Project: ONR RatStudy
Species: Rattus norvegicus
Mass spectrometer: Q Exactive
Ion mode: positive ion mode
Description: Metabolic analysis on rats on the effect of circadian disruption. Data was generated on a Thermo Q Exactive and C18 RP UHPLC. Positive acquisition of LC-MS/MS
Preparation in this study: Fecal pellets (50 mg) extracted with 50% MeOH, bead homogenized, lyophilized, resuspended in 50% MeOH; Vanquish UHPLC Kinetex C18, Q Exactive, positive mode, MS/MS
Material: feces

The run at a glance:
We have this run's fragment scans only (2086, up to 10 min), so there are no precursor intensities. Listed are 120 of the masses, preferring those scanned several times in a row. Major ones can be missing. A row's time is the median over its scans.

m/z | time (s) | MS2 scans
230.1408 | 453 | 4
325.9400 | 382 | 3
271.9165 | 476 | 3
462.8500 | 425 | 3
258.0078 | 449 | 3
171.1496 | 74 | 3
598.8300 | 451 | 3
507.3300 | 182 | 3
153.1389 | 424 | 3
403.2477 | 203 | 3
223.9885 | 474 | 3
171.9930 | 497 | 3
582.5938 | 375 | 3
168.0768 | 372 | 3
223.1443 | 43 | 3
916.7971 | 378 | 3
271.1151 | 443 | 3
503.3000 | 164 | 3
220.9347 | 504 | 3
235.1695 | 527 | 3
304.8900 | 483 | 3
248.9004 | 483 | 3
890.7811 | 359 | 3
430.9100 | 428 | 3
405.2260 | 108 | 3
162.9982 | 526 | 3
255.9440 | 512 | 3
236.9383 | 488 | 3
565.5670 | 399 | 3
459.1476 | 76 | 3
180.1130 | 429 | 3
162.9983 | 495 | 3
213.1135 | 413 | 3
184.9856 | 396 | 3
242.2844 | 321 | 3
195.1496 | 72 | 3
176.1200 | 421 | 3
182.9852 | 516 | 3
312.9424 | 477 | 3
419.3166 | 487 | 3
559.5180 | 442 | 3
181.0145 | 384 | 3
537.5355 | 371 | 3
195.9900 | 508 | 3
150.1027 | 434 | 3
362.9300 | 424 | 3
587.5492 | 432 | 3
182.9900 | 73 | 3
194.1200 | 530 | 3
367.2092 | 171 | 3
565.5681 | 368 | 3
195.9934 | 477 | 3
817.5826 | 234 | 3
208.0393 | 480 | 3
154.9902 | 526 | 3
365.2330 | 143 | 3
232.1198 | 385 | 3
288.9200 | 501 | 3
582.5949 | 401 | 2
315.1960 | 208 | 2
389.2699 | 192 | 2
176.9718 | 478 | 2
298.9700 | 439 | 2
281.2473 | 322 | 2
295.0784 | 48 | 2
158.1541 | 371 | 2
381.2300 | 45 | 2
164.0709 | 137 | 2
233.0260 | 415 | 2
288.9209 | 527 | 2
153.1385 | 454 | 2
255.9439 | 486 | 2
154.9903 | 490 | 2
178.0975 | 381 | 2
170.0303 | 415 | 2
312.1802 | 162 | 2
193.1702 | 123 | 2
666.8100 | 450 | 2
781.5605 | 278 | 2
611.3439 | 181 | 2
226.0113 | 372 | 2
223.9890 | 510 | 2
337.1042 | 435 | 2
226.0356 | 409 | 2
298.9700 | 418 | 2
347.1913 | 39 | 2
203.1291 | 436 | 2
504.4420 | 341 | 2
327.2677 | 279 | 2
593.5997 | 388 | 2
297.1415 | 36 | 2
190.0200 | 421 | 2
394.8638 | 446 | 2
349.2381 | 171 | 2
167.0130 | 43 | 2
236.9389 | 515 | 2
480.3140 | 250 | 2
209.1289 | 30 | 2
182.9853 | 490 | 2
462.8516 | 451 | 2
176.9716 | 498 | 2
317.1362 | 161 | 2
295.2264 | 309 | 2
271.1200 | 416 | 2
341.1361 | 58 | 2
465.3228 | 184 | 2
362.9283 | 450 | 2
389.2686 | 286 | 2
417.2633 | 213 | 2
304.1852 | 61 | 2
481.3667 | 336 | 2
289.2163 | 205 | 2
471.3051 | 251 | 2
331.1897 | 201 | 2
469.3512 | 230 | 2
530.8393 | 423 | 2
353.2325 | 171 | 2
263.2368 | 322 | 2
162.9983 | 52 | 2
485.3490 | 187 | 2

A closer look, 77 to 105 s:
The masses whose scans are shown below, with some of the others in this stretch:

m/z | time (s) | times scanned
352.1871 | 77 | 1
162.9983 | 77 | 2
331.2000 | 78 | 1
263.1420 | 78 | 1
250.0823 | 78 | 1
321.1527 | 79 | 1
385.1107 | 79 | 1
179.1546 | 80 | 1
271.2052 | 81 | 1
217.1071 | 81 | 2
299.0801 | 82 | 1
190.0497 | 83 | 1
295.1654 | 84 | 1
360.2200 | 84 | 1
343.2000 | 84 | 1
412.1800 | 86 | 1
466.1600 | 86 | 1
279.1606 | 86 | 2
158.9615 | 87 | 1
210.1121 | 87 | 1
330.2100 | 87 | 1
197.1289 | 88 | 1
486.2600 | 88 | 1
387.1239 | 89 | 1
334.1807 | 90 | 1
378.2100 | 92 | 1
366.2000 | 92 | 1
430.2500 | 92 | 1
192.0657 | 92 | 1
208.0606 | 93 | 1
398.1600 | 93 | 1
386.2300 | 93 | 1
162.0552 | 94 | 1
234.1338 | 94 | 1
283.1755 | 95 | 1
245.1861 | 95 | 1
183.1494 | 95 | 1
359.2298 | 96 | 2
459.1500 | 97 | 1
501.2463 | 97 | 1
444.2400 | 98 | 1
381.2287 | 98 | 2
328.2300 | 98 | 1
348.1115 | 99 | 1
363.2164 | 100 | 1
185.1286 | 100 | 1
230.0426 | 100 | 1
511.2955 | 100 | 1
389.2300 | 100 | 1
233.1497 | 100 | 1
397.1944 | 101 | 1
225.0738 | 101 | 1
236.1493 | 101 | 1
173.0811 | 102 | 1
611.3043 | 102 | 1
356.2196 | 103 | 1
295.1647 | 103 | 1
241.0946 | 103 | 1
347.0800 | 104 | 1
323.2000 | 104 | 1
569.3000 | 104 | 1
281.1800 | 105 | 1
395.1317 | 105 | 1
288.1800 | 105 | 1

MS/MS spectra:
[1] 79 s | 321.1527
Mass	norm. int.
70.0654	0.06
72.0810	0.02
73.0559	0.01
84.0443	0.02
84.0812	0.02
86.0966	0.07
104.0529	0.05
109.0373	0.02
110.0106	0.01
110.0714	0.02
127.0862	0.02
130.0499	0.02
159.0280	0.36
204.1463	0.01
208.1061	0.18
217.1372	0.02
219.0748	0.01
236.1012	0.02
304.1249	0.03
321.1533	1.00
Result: Candidate ion formulas, none certain: C13H22N4NaO4+ 0.14. Small ions: 130.0499 C5H8NO3+, 86.0966 C5H12N+, 84.0812 C5H10N+, 72.0810 C4H10N+, 70.0654 C4H8N+. Possible markers: 86.0966 (leucine or isoleucine immonium), 70.0654 (proline immonium).

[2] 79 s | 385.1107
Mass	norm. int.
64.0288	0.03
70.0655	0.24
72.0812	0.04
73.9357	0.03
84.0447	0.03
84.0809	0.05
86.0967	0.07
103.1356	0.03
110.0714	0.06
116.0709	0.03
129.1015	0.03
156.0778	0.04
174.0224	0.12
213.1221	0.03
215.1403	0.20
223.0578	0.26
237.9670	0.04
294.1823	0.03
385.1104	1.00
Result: Candidate ion formulas, none certain: C11H22N4O9P+ 0.08. Neutral losses: C6H10O5 to 223.0578. Small ions: 116.0709 C5H10NO2+, 86.0967 C5H12N+, 84.0809 C5H10N+, 84.0447 C4H6NO+, 72.0812 C4H10N+, 70.0655 C4H8N+. Possible markers: 86.0967 (leucine or isoleucine immonium), 84.0809 (lysine or pipecolate immonium), 70.0655 (proline immonium).

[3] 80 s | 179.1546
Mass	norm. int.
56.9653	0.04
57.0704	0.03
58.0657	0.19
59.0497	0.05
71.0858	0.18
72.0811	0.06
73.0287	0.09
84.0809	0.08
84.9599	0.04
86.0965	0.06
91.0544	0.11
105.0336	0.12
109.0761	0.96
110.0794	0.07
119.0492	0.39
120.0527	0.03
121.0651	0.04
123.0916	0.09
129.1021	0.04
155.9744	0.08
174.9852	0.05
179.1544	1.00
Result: Best ion formula, uncertain: C11H19N2+. (p = 0.87).
Peak assignments:
- 58.0657 C3H8N+ (C8H11N lost)
- 71.0858 C5H11+ (C6H8N2 lost)
- 72.0811 C4H10N+ (C7H9N lost)
- 84.0809 C5H10N+ (C6H9N lost)
- 86.0965 C5H12N+ (C6H7N lost)
- 91.0544 C7H7+ (C4H12N2 lost)
- 109.0761 C6H9N2+ (C5H10 lost)
- 123.0916 C7H11N2+ (C4H8 lost)
- 179.1544 C11H19N2+ precursor

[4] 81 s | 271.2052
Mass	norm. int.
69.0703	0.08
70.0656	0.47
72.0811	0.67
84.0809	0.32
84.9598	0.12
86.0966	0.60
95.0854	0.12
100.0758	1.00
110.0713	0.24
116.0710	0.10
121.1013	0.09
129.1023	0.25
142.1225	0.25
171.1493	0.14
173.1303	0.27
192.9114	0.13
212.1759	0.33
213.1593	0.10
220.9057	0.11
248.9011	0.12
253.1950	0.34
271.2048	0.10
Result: Neutral losses: H2O to 253.1950. Small ions: 121.1013 C9H13+, 95.0854 C7H11+, 70.0656 C4H8N+, 69.0703 C5H9+. Possible markers: 70.0656 (proline immonium).

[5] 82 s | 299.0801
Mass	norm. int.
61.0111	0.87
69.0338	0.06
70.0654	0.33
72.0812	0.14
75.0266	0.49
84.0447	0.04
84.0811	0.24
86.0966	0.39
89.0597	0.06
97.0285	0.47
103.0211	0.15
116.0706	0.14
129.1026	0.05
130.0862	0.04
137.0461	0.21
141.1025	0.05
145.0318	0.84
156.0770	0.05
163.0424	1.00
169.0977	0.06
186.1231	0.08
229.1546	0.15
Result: [M+H]+ of C11H14N4O4S, probably 5'-Methylthioinosine, CSCC1OC(n2cnc3c(=O)[nH]cnc32)C(O)C1O. (p = 0.75). Likely class: 5'-deoxyribonucleosides.
Possible structures for C11H14N4O4S [M+H]+ (probability):
- 5'-Methylthioinosine, CSCC1OC(n2cnc3c(=O)[nH]cnc32)C(O)C1O 0.75
- other 0.25
Peak assignments:
- 61.0111 C2H5S+
- 69.0338 C4H5O+
- 70.0654 C4H8N+
- 72.0812 C4H10N+
- 75.0266 C3H7S+
- 84.0447 C4H6NO+
- 84.0811 C5H10N+
- 86.0966 C5H12N+
- 89.0597 C4H9O2+
- 97.0285 C5H5O2+
- 103.0211 C4H7OS+ (C7H8N4O3 lost)
- 116.0706 C5H10NO2+ (C6H5N3O2S lost)
- 130.0862 C6H12NO2+ (C5H3N3O2S lost)
- 137.0461 C5H5N4O+ (C6H10O3S lost)
- 141.1025 C7H13N2O+ (C4H2N2O3S lost)
- 145.0318 C6H9O2S+ (C5H6N4O2 lost)
- 156.0770 C6H10N3O2+ (C5H5NO2S lost)
- 163.0424 C6H11O3S+ (C5H4N4O lost)
- 169.0977 C8H13N2O2+ (C3H2N2O2S lost)

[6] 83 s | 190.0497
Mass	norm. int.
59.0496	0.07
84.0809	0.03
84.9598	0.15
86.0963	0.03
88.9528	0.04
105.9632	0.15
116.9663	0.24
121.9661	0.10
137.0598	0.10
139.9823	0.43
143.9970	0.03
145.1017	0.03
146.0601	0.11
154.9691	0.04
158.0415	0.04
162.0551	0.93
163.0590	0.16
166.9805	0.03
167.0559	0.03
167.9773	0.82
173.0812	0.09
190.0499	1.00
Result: [M+H]+ of C10H7NO3, probably Kynurenic acid, O=C(O)c1cc(=O)c2ccccc2[nH]1. Much of the strong signal is not assigned to this ion.

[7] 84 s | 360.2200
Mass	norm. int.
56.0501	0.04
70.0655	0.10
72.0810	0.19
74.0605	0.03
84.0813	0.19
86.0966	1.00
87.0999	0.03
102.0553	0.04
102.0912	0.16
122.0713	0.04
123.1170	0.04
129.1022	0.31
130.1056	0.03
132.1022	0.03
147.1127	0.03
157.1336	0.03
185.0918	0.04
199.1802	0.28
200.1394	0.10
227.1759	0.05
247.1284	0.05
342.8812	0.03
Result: Small ions: 86.0966 C5H12N+, 84.0813 C5H10N+, 72.0810 C4H10N+, 70.0655 C4H8N+. Possible markers: 86.0966 (leucine or isoleucine immonium), 84.0813 (lysine or pipecolate immonium).

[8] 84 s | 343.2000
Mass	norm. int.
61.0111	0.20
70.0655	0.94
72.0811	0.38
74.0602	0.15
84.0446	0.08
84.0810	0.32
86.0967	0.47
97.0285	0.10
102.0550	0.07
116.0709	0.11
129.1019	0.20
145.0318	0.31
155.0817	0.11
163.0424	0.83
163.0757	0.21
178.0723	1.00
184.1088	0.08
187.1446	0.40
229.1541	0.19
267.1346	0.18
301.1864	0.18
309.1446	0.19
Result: Likely formula C15H26N4O5 ([M+H]+, ion C15H27N4O5+). (p = 0.74).
Peak assignments:
- 70.0655 C4H8N+
- 72.0811 C4H10N+
- 74.0602 C3H8NO+
- 84.0446 C4H6NO+
- 84.0810 C5H10N+
- 86.0967 C5H12N+
- 97.0285 C5H5O2+
- 102.0550 C4H8NO2+
- 116.0709 C5H10NO2+
- 129.1019 C6H13N2O+
- 155.0817 C7H11N2O2+ (C8H16N2O3 lost)
- 163.0757 C10H11O2+ (C5H16N4O3 lost)
- 184.1088 C8H14N3O2+ (C7H13NO3 lost)
- 187.1446 C9H19N2O2+ (C6H8N2O3 lost)
- 229.1541 C11H21N2O3+ (C4H6N2O2 lost)
- 267.1346 C13H19N2O4+ (C2H8N2O lost)
- 301.1864 C13H25N4O4+ (C2H2O lost)

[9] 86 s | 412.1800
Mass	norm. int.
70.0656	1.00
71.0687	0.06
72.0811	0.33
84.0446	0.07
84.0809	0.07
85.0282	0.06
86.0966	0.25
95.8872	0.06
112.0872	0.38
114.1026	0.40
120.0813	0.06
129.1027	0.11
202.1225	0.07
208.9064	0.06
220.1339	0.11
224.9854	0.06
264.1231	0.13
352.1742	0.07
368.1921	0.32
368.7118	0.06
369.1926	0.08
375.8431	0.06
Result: Candidate ion formulas, none certain: C21H26N5O2S+ 0.13. Neutral losses: CO2 to 368.1921. Small ions: 129.1027 C6H13N2O+, 120.0813 C8H10N+, 86.0966 C5H12N+, 85.0282 C4H5O2+, 84.0809 C5H10N+, 84.0446 C4H6NO+, 72.0811 C4H10N+, 70.0656 C4H8N+. Possible markers: 86.0966 (leucine or isoleucine immonium), 70.0656 (proline immonium).

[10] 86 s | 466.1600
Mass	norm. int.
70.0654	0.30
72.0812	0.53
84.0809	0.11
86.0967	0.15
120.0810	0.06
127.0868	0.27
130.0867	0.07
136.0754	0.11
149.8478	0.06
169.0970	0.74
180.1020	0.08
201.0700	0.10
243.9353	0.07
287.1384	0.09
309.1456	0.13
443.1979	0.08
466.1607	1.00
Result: Candidate ion formulas, none certain: C24H24N3O7+ 0.16. Small ions: 130.0867 C6H12NO2+, 120.0810 C8H10N+, 86.0967 C5H12N+, 84.0809 C5H10N+, 72.0812 C4H10N+, 70.0654 C4H8N+. Possible markers: 86.0967 (leucine or isoleucine immonium), 84.0809 (lysine or pipecolate immonium), 70.0654 (proline immonium).

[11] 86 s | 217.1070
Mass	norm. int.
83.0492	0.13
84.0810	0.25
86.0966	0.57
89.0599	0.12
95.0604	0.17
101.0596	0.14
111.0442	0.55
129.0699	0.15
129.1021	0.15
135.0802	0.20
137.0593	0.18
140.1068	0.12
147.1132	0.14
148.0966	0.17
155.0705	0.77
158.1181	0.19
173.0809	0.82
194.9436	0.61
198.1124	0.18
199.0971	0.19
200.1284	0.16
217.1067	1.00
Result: Neutral losses: H2O to 199.0971. Small ions: 148.0966 C6H14NO3+, 95.0604 C5H7N2+, 89.0599 C4H9O2+, 86.0966 C5H12N+, 84.0810 C5H10N+. Possible markers: 89.0599 (polyethylene glycol unit), 86.0966 (leucine or isoleucine immonium), 84.0810 (lysine or pipecolate immonium).

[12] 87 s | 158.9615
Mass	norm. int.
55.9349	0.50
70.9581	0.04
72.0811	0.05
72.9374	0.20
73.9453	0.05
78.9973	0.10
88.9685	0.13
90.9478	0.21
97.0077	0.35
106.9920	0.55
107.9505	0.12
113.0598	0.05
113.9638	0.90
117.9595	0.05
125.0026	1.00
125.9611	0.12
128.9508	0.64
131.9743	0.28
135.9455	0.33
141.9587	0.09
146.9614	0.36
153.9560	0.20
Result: Likely salt cluster ion. (p = 0.80)

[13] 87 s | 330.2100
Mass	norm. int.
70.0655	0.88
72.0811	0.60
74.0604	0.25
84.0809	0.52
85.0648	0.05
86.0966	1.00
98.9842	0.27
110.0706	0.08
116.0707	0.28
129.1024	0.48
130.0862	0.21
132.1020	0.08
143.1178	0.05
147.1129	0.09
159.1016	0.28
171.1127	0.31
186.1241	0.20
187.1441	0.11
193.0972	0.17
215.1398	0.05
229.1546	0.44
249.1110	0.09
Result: Candidate ion formulas, none certain: C17H32NO3S+ 0.44. Small ions: 147.1129 C6H15N2O2+, 116.0707 C5H10NO2+, 110.0706 C5H8N3+, 86.0966 C5H12N+, 84.0809 C5H10N+, 74.0604 C3H8NO+, 72.0811 C4H10N+, 70.0655 C4H8N+. Possible markers: 86.0966 (leucine or isoleucine immonium), 84.0809 (lysine or pipecolate immonium), 70.0655 (proline immonium).

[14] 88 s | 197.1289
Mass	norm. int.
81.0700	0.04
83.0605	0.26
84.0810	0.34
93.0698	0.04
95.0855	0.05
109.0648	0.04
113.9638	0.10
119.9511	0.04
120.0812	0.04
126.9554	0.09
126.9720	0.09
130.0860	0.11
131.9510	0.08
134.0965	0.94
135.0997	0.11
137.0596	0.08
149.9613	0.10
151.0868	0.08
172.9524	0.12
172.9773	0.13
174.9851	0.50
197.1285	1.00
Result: Likely formula C10H16N2O2 ([M+H]+, ion C10H17N2O2+). (p = 0.72).
Peak assignments:
- 81.0700 C6H9+ (C4H8N2O2 lost)
- 83.0605 C4H7N2+ (C6H10O2 lost)
- 84.0810 C5H10N+ (C5H7NO2 lost)
- 93.0698 C7H9+ (C3H8N2O2 lost)
- 95.0855 C7H11+ (C3H6N2O2 lost)
- 109.0648 C7H9O+ (C3H8N2O lost)
- 120.0812 C8H10N+ (C2H7NO2 lost)
- 130.0860 C6H12NO2+ (C4H5N lost)
- 134.0965 C9H12N+ (CH5NO2 lost)
- 137.0596 C8H9O2+ (C2H8N2 lost)
- 151.0868 C8H11N2O+ (C2H6O lost)
- 197.1285 C10H17N2O2+ precursor

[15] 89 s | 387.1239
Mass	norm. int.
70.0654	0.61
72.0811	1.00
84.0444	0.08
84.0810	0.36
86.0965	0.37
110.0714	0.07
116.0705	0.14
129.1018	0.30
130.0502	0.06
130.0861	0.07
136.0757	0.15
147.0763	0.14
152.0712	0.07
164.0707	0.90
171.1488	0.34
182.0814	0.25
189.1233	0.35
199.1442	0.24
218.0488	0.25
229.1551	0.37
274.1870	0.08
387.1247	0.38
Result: Candidate ion formulas, none certain: C12H23N2O12+ 0.19. Small ions: 152.0712 C8H10NO2+, 147.0763 C5H11N2O3+, 130.0502 C5H8NO3+, 116.0705 C5H10NO2+, 86.0965 C5H12N+, 84.0810 C5H10N+, 84.0444 C4H6NO+, 72.0811 C4H10N+, 70.0654 C4H8N+. Possible markers: 86.0965 (leucine or isoleucine immonium), 84.0810 (lysine or pipecolate immonium), 70.0654 (proline immonium).

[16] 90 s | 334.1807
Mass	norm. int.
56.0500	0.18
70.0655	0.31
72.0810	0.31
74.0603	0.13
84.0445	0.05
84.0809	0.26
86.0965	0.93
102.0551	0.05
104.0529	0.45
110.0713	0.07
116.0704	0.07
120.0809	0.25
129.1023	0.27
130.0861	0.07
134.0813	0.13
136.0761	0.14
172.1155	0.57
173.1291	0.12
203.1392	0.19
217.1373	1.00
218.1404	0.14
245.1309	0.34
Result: [M+H]+ of C14H27N3O4S; a weak lead is Met-Leu-Ala, CSCCC(N)C(=O)NC(CC(C)C)C(=O)NC(C)C(=O)O or something close to it. (p = 0.51).
Possible structures for C14H27N3O4S [M+H]+ (probability):
- Met-Leu-Ala, CSCCC(N)C(=O)NC(CC(C)C)C(=O)NC(C)C(=O)O 0.14
- Met-Ile-Ala, CCC(C)C(NC(=O)C(N)CCSC)C(=O)NC(C)C(=O)O 0.09
- other 0.77
Peak assignments:
- 56.0500 C3H6N+
- 70.0655 C4H8N+
- 72.0810 C4H10N+
- 74.0603 C3H8NO+
- 84.0445 C4H6NO+
- 84.0809 C5H10N+
- 86.0965 C5H12N+
- 102.0551 C4H8NO2+
- 104.0529 C4H10NS+
- 110.0713 C5H8N3+
- 116.0704 C5H10NO2+
- 120.0809 C8H10N+
- 129.1023 C6H13N2O+
- 130.0861 C6H12NO2+
- 134.0813 C5H12NO3+
- 136.0761 C8H10NO+
- 172.1155 C9H18NS+ (C5H10N2O4 lost)
- 173.1291 C8H17N2O2+ (C6H11NO2S lost)
- 203.1392 C9H19N2O3+ (C5H9NOS lost)
- 217.1373 C10H21N2OS+ (C4H7NO3 lost)
- 245.1309 C11H21N2O2S+ (C3H7NO2 lost)

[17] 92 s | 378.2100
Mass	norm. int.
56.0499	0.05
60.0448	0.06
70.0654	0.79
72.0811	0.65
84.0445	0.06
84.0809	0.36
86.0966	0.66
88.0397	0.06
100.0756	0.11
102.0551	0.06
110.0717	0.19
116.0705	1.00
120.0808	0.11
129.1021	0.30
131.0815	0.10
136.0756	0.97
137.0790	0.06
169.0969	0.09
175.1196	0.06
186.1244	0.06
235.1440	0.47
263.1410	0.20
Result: Small ions: 131.0815 C5H11N2O2+, 120.0808 C8H10N+, 116.0705 C5H10NO2+, 102.0551 C4H8NO2+, 88.0397 C3H6NO2+, 86.0966 C5H12N+, 84.0809 C5H10N+, 84.0445 C4H6NO+, 72.0811 C4H10N+, 70.0654 C4H8N+, 60.0448 C2H6NO+. Possible markers: 86.0966 (leucine or isoleucine immonium), 84.0809 (lysine or pipecolate immonium), 70.0654 (proline immonium).

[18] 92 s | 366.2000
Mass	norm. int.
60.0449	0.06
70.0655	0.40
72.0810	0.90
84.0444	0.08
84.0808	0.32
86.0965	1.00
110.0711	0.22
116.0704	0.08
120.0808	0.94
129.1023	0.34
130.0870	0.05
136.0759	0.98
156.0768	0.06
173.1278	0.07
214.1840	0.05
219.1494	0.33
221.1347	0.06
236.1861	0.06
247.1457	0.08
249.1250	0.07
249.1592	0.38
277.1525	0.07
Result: Small ions: 130.0870 C6H12NO2+, 120.0808 C8H10N+, 116.0704 C5H10NO2+, 110.0711 C5H8N3+, 86.0965 C5H12N+, 84.0808 C5H10N+, 84.0444 C4H6NO+, 72.0810 C4H10N+, 70.0655 C4H8N+, 60.0449 C2H6NO+. Possible markers: 120.0808 (phenylalanine immonium), 110.0711 (histidine immonium), 86.0965 (leucine or isoleucine immonium).

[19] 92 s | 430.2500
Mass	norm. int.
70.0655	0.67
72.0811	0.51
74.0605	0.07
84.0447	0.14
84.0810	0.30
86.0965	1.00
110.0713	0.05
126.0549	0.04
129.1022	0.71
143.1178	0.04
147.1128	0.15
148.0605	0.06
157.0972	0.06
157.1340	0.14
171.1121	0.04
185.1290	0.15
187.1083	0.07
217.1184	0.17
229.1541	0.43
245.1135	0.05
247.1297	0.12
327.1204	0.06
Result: Small ions: 157.1340 C8H17N2O+, 147.1128 C6H15N2O2+, 86.0965 C5H12N+, 84.0810 C5H10N+, 84.0447 C4H6NO+, 74.0605 C3H8NO+, 72.0811 C4H10N+, 70.0655 C4H8N+. Possible markers: 86.0965 (leucine or isoleucine immonium), 84.0810 (lysine or pipecolate immonium), 70.0655 (proline immonium).

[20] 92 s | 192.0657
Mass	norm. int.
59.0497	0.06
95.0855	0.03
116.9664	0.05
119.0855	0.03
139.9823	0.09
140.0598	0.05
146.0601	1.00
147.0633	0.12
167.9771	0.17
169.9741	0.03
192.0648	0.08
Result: Likely formula C10H9NO3 ([M+H]+, ion C10H10NO3+). This scan alone may not settle the call. (p = 0.82).
Peak assignments:
- 146.0601 C9H8NO+ (CH2O2 lost)
- 192.0648 C10H10NO3+ precursor

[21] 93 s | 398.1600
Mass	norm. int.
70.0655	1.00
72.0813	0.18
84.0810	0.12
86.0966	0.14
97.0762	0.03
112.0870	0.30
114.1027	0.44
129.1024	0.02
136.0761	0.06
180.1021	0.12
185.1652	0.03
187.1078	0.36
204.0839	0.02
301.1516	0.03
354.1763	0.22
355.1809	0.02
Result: Small ions: 136.0761 C8H10NO+, 86.0966 C5H12N+, 84.0810 C5H10N+, 72.0813 C4H10N+, 70.0655 C4H8N+. Possible markers: 70.0655 (proline immonium).

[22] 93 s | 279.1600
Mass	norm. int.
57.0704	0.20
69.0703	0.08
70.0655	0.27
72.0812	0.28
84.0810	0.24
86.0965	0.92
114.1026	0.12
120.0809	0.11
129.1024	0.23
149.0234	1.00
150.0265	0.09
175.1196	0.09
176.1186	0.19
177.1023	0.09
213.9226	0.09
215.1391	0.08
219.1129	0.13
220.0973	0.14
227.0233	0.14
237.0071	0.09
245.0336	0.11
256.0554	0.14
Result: Small ions: 120.0809 C8H10N+, 86.0965 C5H12N+, 84.0810 C5H10N+, 72.0812 C4H10N+, 70.0655 C4H8N+, 69.0703 C5H9+, 57.0704 C4H9+. Possible markers: 86.0965 (leucine or isoleucine immonium), 84.0810 (lysine or pipecolate immonium), 70.0655 (proline immonium).

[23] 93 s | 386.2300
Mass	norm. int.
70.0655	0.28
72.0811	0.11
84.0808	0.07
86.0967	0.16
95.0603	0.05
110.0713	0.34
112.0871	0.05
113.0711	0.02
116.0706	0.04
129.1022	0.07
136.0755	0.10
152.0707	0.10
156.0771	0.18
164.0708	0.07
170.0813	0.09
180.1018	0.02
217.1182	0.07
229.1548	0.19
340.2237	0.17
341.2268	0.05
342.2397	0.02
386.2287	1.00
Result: Likely formula C18H31N3O6 ([M+H]+, ion C18H32N3O6+). (p = 0.83).
Peak assignments:
- 70.0655 C4H8N+
- 72.0811 C4H10N+
- 84.0808 C5H10N+
- 86.0967 C5H12N+
- 95.0603 C5H7N2+
- 110.0713 C5H8N3+
- 112.0871 C5H10N3+
- 113.0711 C5H9N2O+
- 116.0706 C5H10NO2+
- 129.1022 C6H13N2O+
- 136.0755 C8H10NO+
- 152.0707 C8H10NO2+
- 156.0771 C6H10N3O2+
- 164.0708 C9H10NO2+
- 170.0813 C8H12NO3+
- 180.1018 C10H14NO2+
- 217.1182 C9H17N2O4+ (C9H15NO2 lost)
- 229.1548 C11H21N2O3+ (C7H11NO3 lost)
- 340.2237 C17H30N3O4+ (CH2O2 lost)
- 342.2397 C17H32N3O4+ (CO2 lost)
- 386.2287 C18H32N3O6+ precursor

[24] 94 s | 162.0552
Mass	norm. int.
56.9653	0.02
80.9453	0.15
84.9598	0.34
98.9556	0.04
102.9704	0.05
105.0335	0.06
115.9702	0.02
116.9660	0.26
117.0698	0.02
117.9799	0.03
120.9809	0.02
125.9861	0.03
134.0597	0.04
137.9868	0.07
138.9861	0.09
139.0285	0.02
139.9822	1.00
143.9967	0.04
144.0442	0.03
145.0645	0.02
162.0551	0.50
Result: Ion formula C9H8NO2+; adduct and structure open. May be an in-source fragment. Much of the strong signal is not assigned to this ion.

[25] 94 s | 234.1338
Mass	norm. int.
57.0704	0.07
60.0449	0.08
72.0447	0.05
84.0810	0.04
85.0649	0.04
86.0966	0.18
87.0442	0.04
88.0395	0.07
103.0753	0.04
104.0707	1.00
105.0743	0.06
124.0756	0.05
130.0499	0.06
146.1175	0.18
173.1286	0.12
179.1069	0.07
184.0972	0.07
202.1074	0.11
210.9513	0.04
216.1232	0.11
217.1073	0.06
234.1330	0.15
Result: Tentatively Methyl pantothenate, COC(=O)CCNC(=O)C(O)C(C)(C)CO (C10H19NO5, [M+H]+). (p = 0.62). Likely class: Carboxylic acids and derivatives.
Possible structures for C10H19NO5 [M+H]+ (probability):
- Methyl pantothenate, COC(=O)CCNC(=O)C(O)C(C)(C)CO 0.62
- other 0.38
Peak assignments:
- 57.0704 C4H9+ (C6H11NO5 lost)
- 60.0449 C2H6NO+ (C8H14O4 lost)
- 72.0447 C3H6NO+ (C7H14O4 lost)
- 86.0966 C5H12N+ (C5H8O5 lost)
- 88.0395 C3H6NO2+ (C7H14O3 lost)
- 104.0707 C4H10NO2+ (C6H10O3 lost)
- 124.0756 C7H10NO+
- 130.0499 C5H8NO3+ (C5H12O2 lost)
- 146.1175 C7H16NO2+ (C3H4O3 lost)
- 184.0972 C9H14NO3+
- 202.1074 C9H16NO4+ (CH4O lost)
- 216.1232 C10H18NO4+ (H2O lost)
- 217.1073 C10H17O5+ (NH3 lost)
- 234.1330 C10H20NO5+ precursor

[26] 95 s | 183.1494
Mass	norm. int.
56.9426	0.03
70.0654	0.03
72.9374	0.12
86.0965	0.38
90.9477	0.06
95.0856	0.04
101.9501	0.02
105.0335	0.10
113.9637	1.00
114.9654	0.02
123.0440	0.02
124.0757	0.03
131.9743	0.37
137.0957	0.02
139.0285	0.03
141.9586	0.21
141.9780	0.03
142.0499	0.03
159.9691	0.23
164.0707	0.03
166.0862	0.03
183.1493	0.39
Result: Best ion formula, uncertain: C10H19N2O+. Another ion of the same compound would help confirm this. Much of the strong signal is not assigned to this ion.

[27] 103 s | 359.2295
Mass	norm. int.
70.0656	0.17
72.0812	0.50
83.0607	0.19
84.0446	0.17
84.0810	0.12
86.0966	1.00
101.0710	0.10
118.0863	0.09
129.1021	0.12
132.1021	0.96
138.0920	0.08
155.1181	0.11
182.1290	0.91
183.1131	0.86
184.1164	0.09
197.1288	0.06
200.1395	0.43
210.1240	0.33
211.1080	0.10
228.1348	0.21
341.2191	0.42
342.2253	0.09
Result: [M+H]+ of C16H30N4O5; a weak lead is Gln-Val-Leu, CC(C)CC(NC(=O)C(NC(=O)C(N)CCC(N)=O)C(C)C)C(=O)O or something close to it. (p = 0.52).
Possible structures for C16H30N4O5 [M+H]+ (probability):
- Gln-Val-Leu, CC(C)CC(NC(=O)C(NC(=O)C(N)CCC(N)=O)C(C)C)C(=O)O 0.33
- Gln-Val-Ile, CCC(C)C(NC(=O)C(NC(=O)C(N)CCC(N)=O)C(C)C)C(=O)O 0.12
- other 0.55
Peak assignments:
- 70.0656 C4H8N+
- 72.0812 C4H10N+
- 83.0607 C4H7N2+
- 84.0446 C4H6NO+
- 84.0810 C5H10N+
- 86.0966 C5H12N+
- 101.0710 C4H9N2O+
- 118.0863 C5H12NO2+
- 129.1021 C6H13N2O+
- 132.1021 C6H14NO2+
- 138.0920 C8H12NO+
- 155.1181 C8H15N2O+
- 182.1290 C9H16N3O+ (C7H15NO4 lost)
- 183.1131 C9H15N2O2+ (C7H16N2O3 lost)
- 197.1288 C10H17N2O2+ (C6H14N2O3 lost)
- 200.1395 C9H18N3O2+ (C7H13NO3 lost)
- 210.1240 C10H16N3O2+ (C6H15NO3 lost)
- 211.1080 C10H15N2O3+ (C6H16N2O2 lost)
- 228.1348 C10H18N3O3+ (C6H13NO2 lost)
- 341.2191 C16H29N4O4+ (H2O lost)

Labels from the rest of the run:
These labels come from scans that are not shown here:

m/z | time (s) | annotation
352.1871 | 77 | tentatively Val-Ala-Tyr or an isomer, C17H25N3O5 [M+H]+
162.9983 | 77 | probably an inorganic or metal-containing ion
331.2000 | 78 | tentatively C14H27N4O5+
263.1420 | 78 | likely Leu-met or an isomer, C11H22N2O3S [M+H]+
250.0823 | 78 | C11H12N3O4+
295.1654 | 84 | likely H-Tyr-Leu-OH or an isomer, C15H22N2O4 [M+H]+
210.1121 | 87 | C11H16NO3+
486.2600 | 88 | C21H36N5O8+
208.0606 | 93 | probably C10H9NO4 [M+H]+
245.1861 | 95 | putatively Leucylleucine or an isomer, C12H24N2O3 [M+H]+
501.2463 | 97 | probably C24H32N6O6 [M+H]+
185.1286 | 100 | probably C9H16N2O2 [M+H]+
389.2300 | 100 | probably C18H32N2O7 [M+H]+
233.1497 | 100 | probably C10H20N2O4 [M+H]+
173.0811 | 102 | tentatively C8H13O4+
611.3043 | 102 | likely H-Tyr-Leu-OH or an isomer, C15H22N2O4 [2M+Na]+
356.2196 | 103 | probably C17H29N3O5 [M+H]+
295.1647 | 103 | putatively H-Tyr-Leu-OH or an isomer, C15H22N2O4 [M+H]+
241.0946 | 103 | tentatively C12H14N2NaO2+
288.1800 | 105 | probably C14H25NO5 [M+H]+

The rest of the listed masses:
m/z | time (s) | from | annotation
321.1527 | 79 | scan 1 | not assigned
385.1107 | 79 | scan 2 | not assigned
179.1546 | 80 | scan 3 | tentatively C11H19N2+
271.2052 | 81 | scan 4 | not assigned
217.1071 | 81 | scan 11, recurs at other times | not assigned (perhaps background, or a peak's tail)
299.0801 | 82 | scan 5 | likely 5'-Methylthioinosine, C11H14N4O4S [M+H]+
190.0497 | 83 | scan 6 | likely Kynurenic acid, C10H7NO3 [M+H]+ (the spectrum may be mixed)
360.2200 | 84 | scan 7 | not assigned
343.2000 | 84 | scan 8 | probably C15H26N4O5 [M+H]+
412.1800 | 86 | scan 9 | not assigned
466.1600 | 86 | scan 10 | not assigned
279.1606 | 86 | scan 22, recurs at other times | not assigned (perhaps background, or a peak's tail)
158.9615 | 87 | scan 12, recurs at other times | probably a salt cluster ion (perhaps background, or a peak's tail)
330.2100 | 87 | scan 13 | not assigned
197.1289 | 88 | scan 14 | probably C10H16N2O2 [M+H]+
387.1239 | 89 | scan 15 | not assigned
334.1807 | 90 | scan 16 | tentatively Met-Leu-Ala or an isomer, C14H27N3O4S [M+H]+
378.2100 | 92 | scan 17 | not assigned
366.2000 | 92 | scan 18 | not assigned
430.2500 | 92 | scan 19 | not assigned
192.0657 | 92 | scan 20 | probably C10H9NO3 [M+H]+
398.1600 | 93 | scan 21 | not assigned
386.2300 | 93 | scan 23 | probably C18H31N3O6 [M+H]+
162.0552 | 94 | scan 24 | probably C9H8NO2+ (the spectrum may be mixed)
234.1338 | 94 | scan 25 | tentatively Methyl pantothenate, C10H19NO5 [M+H]+
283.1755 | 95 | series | likely a PEG-type polymer or detergent, in a series 44.026 Da apart in neutral mass
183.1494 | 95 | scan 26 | tentatively C10H19N2O+ (the spectrum may be mixed)
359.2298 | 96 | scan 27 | tentatively Gln-Val-Leu or an isomer, C16H30N4O5 [M+H]+
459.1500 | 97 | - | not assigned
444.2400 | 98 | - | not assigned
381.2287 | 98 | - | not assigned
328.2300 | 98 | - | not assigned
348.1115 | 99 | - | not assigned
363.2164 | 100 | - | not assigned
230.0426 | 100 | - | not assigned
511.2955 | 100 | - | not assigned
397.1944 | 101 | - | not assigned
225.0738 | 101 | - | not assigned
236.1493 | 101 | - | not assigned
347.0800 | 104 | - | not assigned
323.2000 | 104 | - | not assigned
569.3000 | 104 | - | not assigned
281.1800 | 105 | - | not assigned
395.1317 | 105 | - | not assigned